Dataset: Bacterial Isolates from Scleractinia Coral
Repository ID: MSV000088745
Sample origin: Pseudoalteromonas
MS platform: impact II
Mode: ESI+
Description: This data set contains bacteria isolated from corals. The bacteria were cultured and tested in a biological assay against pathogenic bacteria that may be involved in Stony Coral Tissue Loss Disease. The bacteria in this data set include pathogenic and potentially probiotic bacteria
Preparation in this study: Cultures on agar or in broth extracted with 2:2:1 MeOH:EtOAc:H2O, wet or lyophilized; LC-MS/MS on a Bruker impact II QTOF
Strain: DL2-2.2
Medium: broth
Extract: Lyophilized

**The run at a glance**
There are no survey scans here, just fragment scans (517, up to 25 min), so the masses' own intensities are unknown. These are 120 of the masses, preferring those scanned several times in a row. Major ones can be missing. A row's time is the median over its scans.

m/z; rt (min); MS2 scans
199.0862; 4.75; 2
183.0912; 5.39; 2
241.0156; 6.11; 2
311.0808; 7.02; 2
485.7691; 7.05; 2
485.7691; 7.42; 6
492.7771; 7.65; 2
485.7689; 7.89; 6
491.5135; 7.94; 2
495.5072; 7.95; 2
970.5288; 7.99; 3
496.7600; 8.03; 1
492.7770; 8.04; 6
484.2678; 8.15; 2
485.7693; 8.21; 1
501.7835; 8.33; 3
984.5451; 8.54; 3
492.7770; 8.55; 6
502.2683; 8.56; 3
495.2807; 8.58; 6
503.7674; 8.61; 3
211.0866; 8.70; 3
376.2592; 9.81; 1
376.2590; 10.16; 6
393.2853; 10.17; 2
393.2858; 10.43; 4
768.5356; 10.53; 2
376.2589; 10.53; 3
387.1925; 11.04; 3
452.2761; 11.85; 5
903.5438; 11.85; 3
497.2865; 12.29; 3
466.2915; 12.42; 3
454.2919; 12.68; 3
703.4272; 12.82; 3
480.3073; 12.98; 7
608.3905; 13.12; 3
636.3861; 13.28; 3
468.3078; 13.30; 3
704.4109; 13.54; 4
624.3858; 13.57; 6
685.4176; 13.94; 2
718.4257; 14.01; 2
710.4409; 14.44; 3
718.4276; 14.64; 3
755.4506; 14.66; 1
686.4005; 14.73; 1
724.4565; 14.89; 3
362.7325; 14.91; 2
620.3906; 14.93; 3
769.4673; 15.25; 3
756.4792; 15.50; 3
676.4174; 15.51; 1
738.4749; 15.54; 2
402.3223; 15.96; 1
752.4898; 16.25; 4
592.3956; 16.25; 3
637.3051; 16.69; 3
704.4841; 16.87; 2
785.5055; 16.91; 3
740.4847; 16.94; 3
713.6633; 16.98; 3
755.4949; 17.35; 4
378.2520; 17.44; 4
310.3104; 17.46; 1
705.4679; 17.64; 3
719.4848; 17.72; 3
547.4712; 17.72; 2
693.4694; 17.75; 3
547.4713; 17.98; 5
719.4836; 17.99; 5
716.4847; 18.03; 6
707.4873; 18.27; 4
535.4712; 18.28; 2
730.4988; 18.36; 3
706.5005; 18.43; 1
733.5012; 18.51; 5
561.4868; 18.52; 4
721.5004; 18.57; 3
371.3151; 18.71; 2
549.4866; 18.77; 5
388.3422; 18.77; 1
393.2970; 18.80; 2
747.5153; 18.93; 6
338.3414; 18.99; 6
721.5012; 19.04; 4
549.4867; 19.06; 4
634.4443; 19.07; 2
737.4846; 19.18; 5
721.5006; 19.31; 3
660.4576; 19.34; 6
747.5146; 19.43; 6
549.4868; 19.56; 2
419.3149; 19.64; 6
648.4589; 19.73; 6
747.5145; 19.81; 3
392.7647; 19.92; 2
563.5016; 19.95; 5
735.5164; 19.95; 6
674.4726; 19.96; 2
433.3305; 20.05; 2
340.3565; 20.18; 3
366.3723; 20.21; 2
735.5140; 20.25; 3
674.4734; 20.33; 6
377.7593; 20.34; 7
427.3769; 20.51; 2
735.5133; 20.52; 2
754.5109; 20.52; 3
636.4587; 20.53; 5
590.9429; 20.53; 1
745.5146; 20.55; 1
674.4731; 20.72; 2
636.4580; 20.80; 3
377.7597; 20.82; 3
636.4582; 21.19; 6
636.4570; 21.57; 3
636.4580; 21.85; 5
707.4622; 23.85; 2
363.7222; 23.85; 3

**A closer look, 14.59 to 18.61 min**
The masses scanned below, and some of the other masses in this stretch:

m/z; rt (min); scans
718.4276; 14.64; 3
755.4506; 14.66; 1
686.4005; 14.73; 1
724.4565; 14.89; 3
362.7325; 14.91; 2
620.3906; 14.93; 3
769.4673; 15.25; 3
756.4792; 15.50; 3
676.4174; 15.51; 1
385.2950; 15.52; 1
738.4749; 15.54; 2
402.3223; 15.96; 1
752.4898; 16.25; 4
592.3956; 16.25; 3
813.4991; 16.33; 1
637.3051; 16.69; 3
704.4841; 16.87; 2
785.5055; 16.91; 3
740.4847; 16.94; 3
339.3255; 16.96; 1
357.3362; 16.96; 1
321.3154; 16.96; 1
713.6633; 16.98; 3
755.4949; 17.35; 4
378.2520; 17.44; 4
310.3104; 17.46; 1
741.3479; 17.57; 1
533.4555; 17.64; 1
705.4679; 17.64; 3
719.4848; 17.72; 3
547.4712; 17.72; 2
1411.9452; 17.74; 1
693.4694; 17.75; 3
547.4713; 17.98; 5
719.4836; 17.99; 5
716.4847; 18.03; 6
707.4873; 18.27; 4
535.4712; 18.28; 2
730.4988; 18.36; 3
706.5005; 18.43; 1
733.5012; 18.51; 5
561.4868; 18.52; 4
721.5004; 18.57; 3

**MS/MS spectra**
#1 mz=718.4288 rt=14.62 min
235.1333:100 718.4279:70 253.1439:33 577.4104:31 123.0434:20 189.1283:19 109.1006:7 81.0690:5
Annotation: Fragments with one fitting formula: 109.1006 C8H13+, 81.0690 C6H9+.

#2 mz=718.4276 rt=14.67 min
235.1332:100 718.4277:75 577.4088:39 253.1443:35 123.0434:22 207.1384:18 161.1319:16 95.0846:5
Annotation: Ranked ion formulas (unconfirmed): C36H65NO11P+ 0.18. Mass differences fit C2H8NO4P to 577.4088. Fragments with one fitting formula: 161.1319 C12H17+.

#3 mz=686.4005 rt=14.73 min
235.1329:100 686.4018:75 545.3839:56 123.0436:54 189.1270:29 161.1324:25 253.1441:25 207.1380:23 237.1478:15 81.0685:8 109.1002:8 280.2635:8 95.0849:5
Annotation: Fragments with one fitting formula: 161.1324 C12H17+, 109.1002 C8H13+, 95.0849 C7H11+.

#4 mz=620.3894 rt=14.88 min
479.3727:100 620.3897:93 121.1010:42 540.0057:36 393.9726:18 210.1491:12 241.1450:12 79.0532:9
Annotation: Peaks explained: 479.3727 C29H51O5+, 210.1491 C12H20NO2+, 121.1010 C9H13+. Likely formula C31H58NO9P ([M+H]+, ion C31H59NO9P+). Likely class: Glycerophospholipids.

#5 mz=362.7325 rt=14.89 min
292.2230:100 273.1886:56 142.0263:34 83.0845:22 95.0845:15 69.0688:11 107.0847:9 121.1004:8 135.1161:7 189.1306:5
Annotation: Fragments with one fitting formula: 121.1004 C9H13+, 107.0847 C8H11+, 95.0845 C7H11+, 83.0845 C6H11+, 69.0688 C5H9+.

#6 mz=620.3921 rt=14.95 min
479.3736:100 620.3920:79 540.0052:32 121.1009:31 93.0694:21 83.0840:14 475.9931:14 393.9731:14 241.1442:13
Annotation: Peaks explained: 479.3736 C29H51O5+, 121.1009 C9H13+, 93.0694 C7H9+. Likely formula C31H58NO9P ([M+H]+, ion C31H59NO9P+). Likely class: Glycerophospholipids.

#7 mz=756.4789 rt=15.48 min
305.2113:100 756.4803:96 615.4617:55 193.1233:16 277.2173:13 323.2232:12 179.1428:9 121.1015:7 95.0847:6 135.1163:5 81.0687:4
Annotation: Fragments with one fitting formula: 121.1015 C9H13+, 95.0847 C7H11+.

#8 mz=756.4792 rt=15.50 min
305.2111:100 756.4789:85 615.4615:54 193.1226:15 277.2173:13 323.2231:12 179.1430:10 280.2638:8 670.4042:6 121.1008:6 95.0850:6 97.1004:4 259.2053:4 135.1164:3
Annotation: Fragments with one fitting formula: 121.1008 C9H13+, 95.0850 C7H11+.

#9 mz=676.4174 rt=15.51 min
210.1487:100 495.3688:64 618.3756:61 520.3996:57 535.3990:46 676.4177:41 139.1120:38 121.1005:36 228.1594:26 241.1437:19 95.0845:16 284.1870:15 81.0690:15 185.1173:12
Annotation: Ranked ion formulas (unconfirmed): C34H63NO10P+ 0.27. Fragments with one fitting formula: 139.1120 C9H15O+, 121.1005 C9H13+, 95.0845 C7H11+, 81.0690 C6H9+.

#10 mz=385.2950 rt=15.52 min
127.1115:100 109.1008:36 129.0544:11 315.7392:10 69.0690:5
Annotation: Fragment formulas: 129.0544 C6H9O3+, 127.1115 C8H15O+, 109.1008 C8H13+, 69.0690 C5H9+. Tentative composition C22H41O5+.

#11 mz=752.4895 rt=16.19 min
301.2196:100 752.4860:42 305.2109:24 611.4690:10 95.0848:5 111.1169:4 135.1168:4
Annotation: Mass differences fit C2H8NO4P to 611.4690. Fragments with one fitting formula: 95.0848 C7H11+.

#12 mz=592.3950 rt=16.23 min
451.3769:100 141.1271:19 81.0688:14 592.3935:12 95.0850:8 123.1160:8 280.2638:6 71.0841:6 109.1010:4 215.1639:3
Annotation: Assigned product ions: 451.3769 C28H51O4+, 141.1271 C9H17O+, 81.0688 C6H9+. Fragments are those of a phosphatidylethanolamine. Mass fits PE 25:1, C30H58NO8P, as [M+H]+.

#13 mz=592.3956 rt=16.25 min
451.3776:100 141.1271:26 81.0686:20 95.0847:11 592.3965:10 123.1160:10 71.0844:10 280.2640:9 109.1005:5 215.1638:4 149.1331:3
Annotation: Peaks explained: 451.3776 C28H51O4+, 141.1271 C9H17O+. phosphatidylethanolamine; PE 25:1; C30H58NO8P; [M+H]+.

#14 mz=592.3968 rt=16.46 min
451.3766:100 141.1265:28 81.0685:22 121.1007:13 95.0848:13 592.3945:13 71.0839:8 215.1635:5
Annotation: Fragments: 451.3766 C28H51O4+, 141.1265 C9H17O+, 121.1007 C9H13+, 81.0685 C6H9+. Fragments are those of a phosphatidylethanolamine. Mass fits PE 25:1, C30H58NO8P, as [M+H]+.

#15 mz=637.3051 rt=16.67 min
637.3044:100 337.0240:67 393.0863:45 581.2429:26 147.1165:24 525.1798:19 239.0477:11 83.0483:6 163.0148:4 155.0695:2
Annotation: Assigned product ions: 581.2429 C29H43O8P2+, 525.1798 C25H35O8P2+, 393.0863 C15H23O8P2+, 147.1165 C11H15+. [M+H]+ of C33H50O8P2; best candidate, uncertain: CC(C)(C)c1ccc(OP2(=O)OCC3(CO2)COP(=O)(Oc2ccc(C(C)(C)C)cc2C(C)(C)C)OC3)c(C(C)(C)C)c1.
Structure candidates for C33H50O8P2 [M+H]+, most likely first: CC(C)(C)c1ccc(OP2(=O)OCC3(CO2)COP(=O)(Oc2ccc(C(C)(C)C)cc2C(C)(C)C)OC3)c(C(C)(C)C)c1 63% | not listed 37%

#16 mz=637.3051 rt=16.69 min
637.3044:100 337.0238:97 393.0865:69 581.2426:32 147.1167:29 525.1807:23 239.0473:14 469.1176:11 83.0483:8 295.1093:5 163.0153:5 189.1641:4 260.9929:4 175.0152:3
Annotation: Assigned product ions: 581.2426 C29H43O8P2+, 393.0865 C15H23O8P2+, 147.1167 C11H15+. [M+H]+ of C33H50O8P2; best candidate, uncertain: CC(C)(C)c1ccc(OP2(=O)OCC3(CO2)COP(=O)(Oc2ccc(C(C)(C)C)cc2C(C)(C)C)OC3)c(C(C)(C)C)c1.
Structure candidates for C33H50O8P2 [M+H]+, most likely first: CC(C)(C)c1ccc(OP2(=O)OCC3(CO2)COP(=O)(Oc2ccc(C(C)(C)C)cc2C(C)(C)C)OC3)c(C(C)(C)C)c1 63% | not listed 37%

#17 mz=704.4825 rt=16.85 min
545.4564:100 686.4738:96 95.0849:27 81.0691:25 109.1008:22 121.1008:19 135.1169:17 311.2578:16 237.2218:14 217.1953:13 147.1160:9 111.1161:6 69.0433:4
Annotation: Ranked ion formulas (unconfirmed): C37H71NO9P+ 0.51; C39H66N3O8+ 0.21. The first would be C37H70NO9P as [M+H]+. If C37H71NO9P+: fragment formulas: 686.4738 C37H69NO8P+, 545.4564 C35H61O4+, 95.0849 C7H11+, 81.0691 C6H9+.

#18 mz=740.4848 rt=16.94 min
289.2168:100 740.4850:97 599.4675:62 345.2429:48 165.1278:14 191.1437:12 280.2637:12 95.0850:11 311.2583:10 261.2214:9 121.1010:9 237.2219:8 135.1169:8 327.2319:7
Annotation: Fragment formulas: 599.4675 C38H63O5+, 280.2637 C18H34NO+, 261.2214 C18H29O+, 95.0850 C7H11+. Tentative composition C40H71NO9P+.

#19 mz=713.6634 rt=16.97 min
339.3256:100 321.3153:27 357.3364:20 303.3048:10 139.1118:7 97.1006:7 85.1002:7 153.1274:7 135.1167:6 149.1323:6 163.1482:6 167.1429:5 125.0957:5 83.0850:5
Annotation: Assigned ions: 357.3364 C22H45O3+, 339.3256 C22H43O2+, 321.3153 C22H41O+. The ion is C44H89O6+. Likely class: Fatty Acyls.

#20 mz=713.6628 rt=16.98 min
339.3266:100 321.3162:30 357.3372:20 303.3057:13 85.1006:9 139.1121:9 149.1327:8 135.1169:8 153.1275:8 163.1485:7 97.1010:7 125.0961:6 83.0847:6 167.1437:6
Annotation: Fragments with one fitting formula: 153.1275 C10H17O+, 149.1327 C11H17+, 125.0961 C8H13O+, 97.1010 C7H13+, 85.1006 C6H13+.

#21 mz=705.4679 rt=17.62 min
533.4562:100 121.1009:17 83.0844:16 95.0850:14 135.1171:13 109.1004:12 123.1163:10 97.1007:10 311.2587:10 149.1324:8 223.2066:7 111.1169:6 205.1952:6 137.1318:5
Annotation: Peaks explained: 533.4562 C34H61O4+, 121.1009 C9H13+, 95.0850 C7H11+, 83.0844 C6H11+. Likely formula C37H69O10P ([M+H]+, ion C37H70O10P+). Likely class: Glycerophospholipids.

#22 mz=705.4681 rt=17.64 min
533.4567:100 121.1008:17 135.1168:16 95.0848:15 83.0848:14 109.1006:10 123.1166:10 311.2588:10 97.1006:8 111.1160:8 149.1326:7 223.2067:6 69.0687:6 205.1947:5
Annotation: Peaks explained: 533.4567 C34H61O4+, 121.1008 C9H13+, 95.0848 C7H11+. Likely formula C37H69O10P ([M+H]+, ion C37H70O10P+). Likely class: Glycerophospholipids.

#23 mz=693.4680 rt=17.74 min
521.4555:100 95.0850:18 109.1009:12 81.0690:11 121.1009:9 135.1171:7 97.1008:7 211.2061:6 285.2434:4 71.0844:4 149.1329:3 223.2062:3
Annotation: Peaks explained: 521.4555 C33H61O4+, 95.0850 C7H11+. Likely formula C36H69O10P ([M+H]+, ion C36H70O10P+). Likely class: Glycerophospholipids.

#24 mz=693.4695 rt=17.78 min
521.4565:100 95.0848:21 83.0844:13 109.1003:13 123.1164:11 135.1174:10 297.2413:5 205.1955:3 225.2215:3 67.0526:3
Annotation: Assigned product ions: 521.4565 C33H61O4+, 109.1003 C8H13+, 95.0848 C7H11+, 83.0844 C6H11+. Likely formula C36H69O10P ([M+H]+, ion C36H70O10P+). Likely class: Glycerophospholipids.

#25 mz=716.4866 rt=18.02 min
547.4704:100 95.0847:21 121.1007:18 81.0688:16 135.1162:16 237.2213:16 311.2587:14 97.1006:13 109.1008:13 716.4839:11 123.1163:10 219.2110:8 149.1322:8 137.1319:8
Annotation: Tentative composition C38H71NO9P+.

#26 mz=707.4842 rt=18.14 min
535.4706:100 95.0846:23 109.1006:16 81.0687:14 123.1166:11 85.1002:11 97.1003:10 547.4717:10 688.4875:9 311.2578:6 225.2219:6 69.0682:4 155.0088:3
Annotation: Assigned product ions: 535.4706 C34H63O4+, 95.0846 C7H11+. Likely formula C37H71O10P ([M+H]+, ion C37H72O10P+). Likely class: Glycerophospholipids.

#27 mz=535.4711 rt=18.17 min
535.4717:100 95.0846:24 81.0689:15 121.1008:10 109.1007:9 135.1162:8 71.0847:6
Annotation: Assigned product ions: 121.1008 C9H13+, 109.1007 C8H13+, 95.0846 C7H11+, 81.0689 C6H9+, 71.0847 C5H11+. Tentative composition C34H63O4+.

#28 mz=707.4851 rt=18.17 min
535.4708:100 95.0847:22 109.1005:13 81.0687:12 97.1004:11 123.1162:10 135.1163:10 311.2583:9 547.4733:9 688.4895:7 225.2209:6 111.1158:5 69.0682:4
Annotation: Assigned ions: 535.4708 C34H63O4+, 109.1005 C8H13+, 95.0847 C7H11+. Likely formula C37H71O10P ([M+H]+, ion C37H72O10P+). Likely class: Glycerophospholipids.

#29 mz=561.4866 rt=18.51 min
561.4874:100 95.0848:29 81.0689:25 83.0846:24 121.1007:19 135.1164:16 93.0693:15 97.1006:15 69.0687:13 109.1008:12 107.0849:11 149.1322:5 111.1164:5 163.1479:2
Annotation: Fragments: 121.1007 C9H13+, 95.0848 C7H11+, 83.0846 C6H11+, 81.0689 C6H9+. The ion is C36H65O4+. Likely class: Glycerolipids.

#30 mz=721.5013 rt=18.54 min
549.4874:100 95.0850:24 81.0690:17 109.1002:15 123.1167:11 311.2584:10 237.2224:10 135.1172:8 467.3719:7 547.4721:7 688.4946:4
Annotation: Fragment formulas: 549.4874 C35H65O4+, 311.2584 C19H35O3+, 123.1167 C9H15+, 109.1002 C8H13+, 95.0850 C7H11+, 81.0690 C6H9+. Likely formula C38H73O10P ([M+H]+, ion C38H74O10P+). Likely class: Glycerophospholipids.

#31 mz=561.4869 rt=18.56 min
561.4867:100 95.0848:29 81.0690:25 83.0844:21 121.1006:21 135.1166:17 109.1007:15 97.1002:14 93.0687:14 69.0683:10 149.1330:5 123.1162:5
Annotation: The ion is C36H65O4+. Likely class: Glycerolipids.

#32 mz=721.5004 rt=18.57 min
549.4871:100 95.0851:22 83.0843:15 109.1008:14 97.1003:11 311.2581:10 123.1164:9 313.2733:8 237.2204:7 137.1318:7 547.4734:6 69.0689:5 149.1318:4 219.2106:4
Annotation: Fragment formulas: 549.4871 C35H65O4+, 95.0851 C7H11+. Likely formula C38H73O10P ([M+H]+, ion C38H74O10P+). Likely class: Glycerophospholipids.

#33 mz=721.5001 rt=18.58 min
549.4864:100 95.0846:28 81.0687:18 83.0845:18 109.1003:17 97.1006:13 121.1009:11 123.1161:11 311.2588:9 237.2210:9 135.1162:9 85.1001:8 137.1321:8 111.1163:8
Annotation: Assigned ions: 549.4864 C35H65O4+, 95.0846 C7H11+, 81.0687 C6H9+. Likely formula C38H73O10P ([M+H]+, ion C38H74O10P+). Likely class: Glycerophospholipids.

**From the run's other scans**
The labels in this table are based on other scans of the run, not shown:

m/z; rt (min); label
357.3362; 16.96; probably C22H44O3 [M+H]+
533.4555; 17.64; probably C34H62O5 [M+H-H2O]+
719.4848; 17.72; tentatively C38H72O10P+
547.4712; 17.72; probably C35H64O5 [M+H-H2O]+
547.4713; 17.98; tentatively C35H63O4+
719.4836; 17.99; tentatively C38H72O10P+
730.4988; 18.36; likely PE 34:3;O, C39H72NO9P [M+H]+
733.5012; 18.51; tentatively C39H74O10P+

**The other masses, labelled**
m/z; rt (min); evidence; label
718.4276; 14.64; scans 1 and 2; no label
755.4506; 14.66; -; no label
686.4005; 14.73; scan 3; no label
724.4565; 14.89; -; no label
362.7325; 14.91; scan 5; no label
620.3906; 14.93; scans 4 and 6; probably C31H58NO9P [M+H]+
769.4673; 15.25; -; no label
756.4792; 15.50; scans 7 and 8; no label
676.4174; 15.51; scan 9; no label
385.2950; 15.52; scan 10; tentatively C22H41O5+
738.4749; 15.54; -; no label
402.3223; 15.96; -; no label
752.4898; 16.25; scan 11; no label
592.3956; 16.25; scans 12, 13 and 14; PE 25:1, C30H58NO8P [M+H]+
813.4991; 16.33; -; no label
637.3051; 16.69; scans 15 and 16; tentatively CC(C)(C)c1ccc(OP2(=O)OCC3(CO2)COP(=O)(Oc2ccc(C(C)(C)C)cc2C(C)(C)C)OC3)c(C(C)(C)C)c1, C33H50O8P2 [M+H]+, usually a lab contaminant
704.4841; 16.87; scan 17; no label
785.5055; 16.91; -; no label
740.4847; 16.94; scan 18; tentatively C40H71NO9P+
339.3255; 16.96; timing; probably [M+H-H2O]+ of the molecule that gives 357.3362 (C22H44O3)
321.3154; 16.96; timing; probably [M+H-2H2O]+ of the molecule that gives 357.3362 (C22H44O3)
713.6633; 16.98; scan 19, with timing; probably [2M+H]+ of the molecule that gives 357.3362 (C22H44O3)
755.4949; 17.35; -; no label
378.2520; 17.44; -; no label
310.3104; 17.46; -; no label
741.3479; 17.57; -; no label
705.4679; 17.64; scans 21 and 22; probably C37H69O10P [M+H]+
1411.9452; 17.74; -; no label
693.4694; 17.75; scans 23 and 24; probably C36H69O10P [M+H]+
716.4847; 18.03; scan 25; tentatively C38H71NO9P+
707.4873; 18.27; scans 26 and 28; probably C37H71O10P [M+H]+
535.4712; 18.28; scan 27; tentatively C34H63O4+
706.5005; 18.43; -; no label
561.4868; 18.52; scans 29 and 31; C36H65O4+
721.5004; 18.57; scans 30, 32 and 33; probably C38H73O10P [M+H]+

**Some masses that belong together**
- At 16.96 min, 4 masses probably come from one molecule, C22H44O3: 357.3362 [M+H]+, 339.3255 [M+H-H2O]+, 321.3154 [M+H-2H2O]+ and 713.6633 [2M+H]+.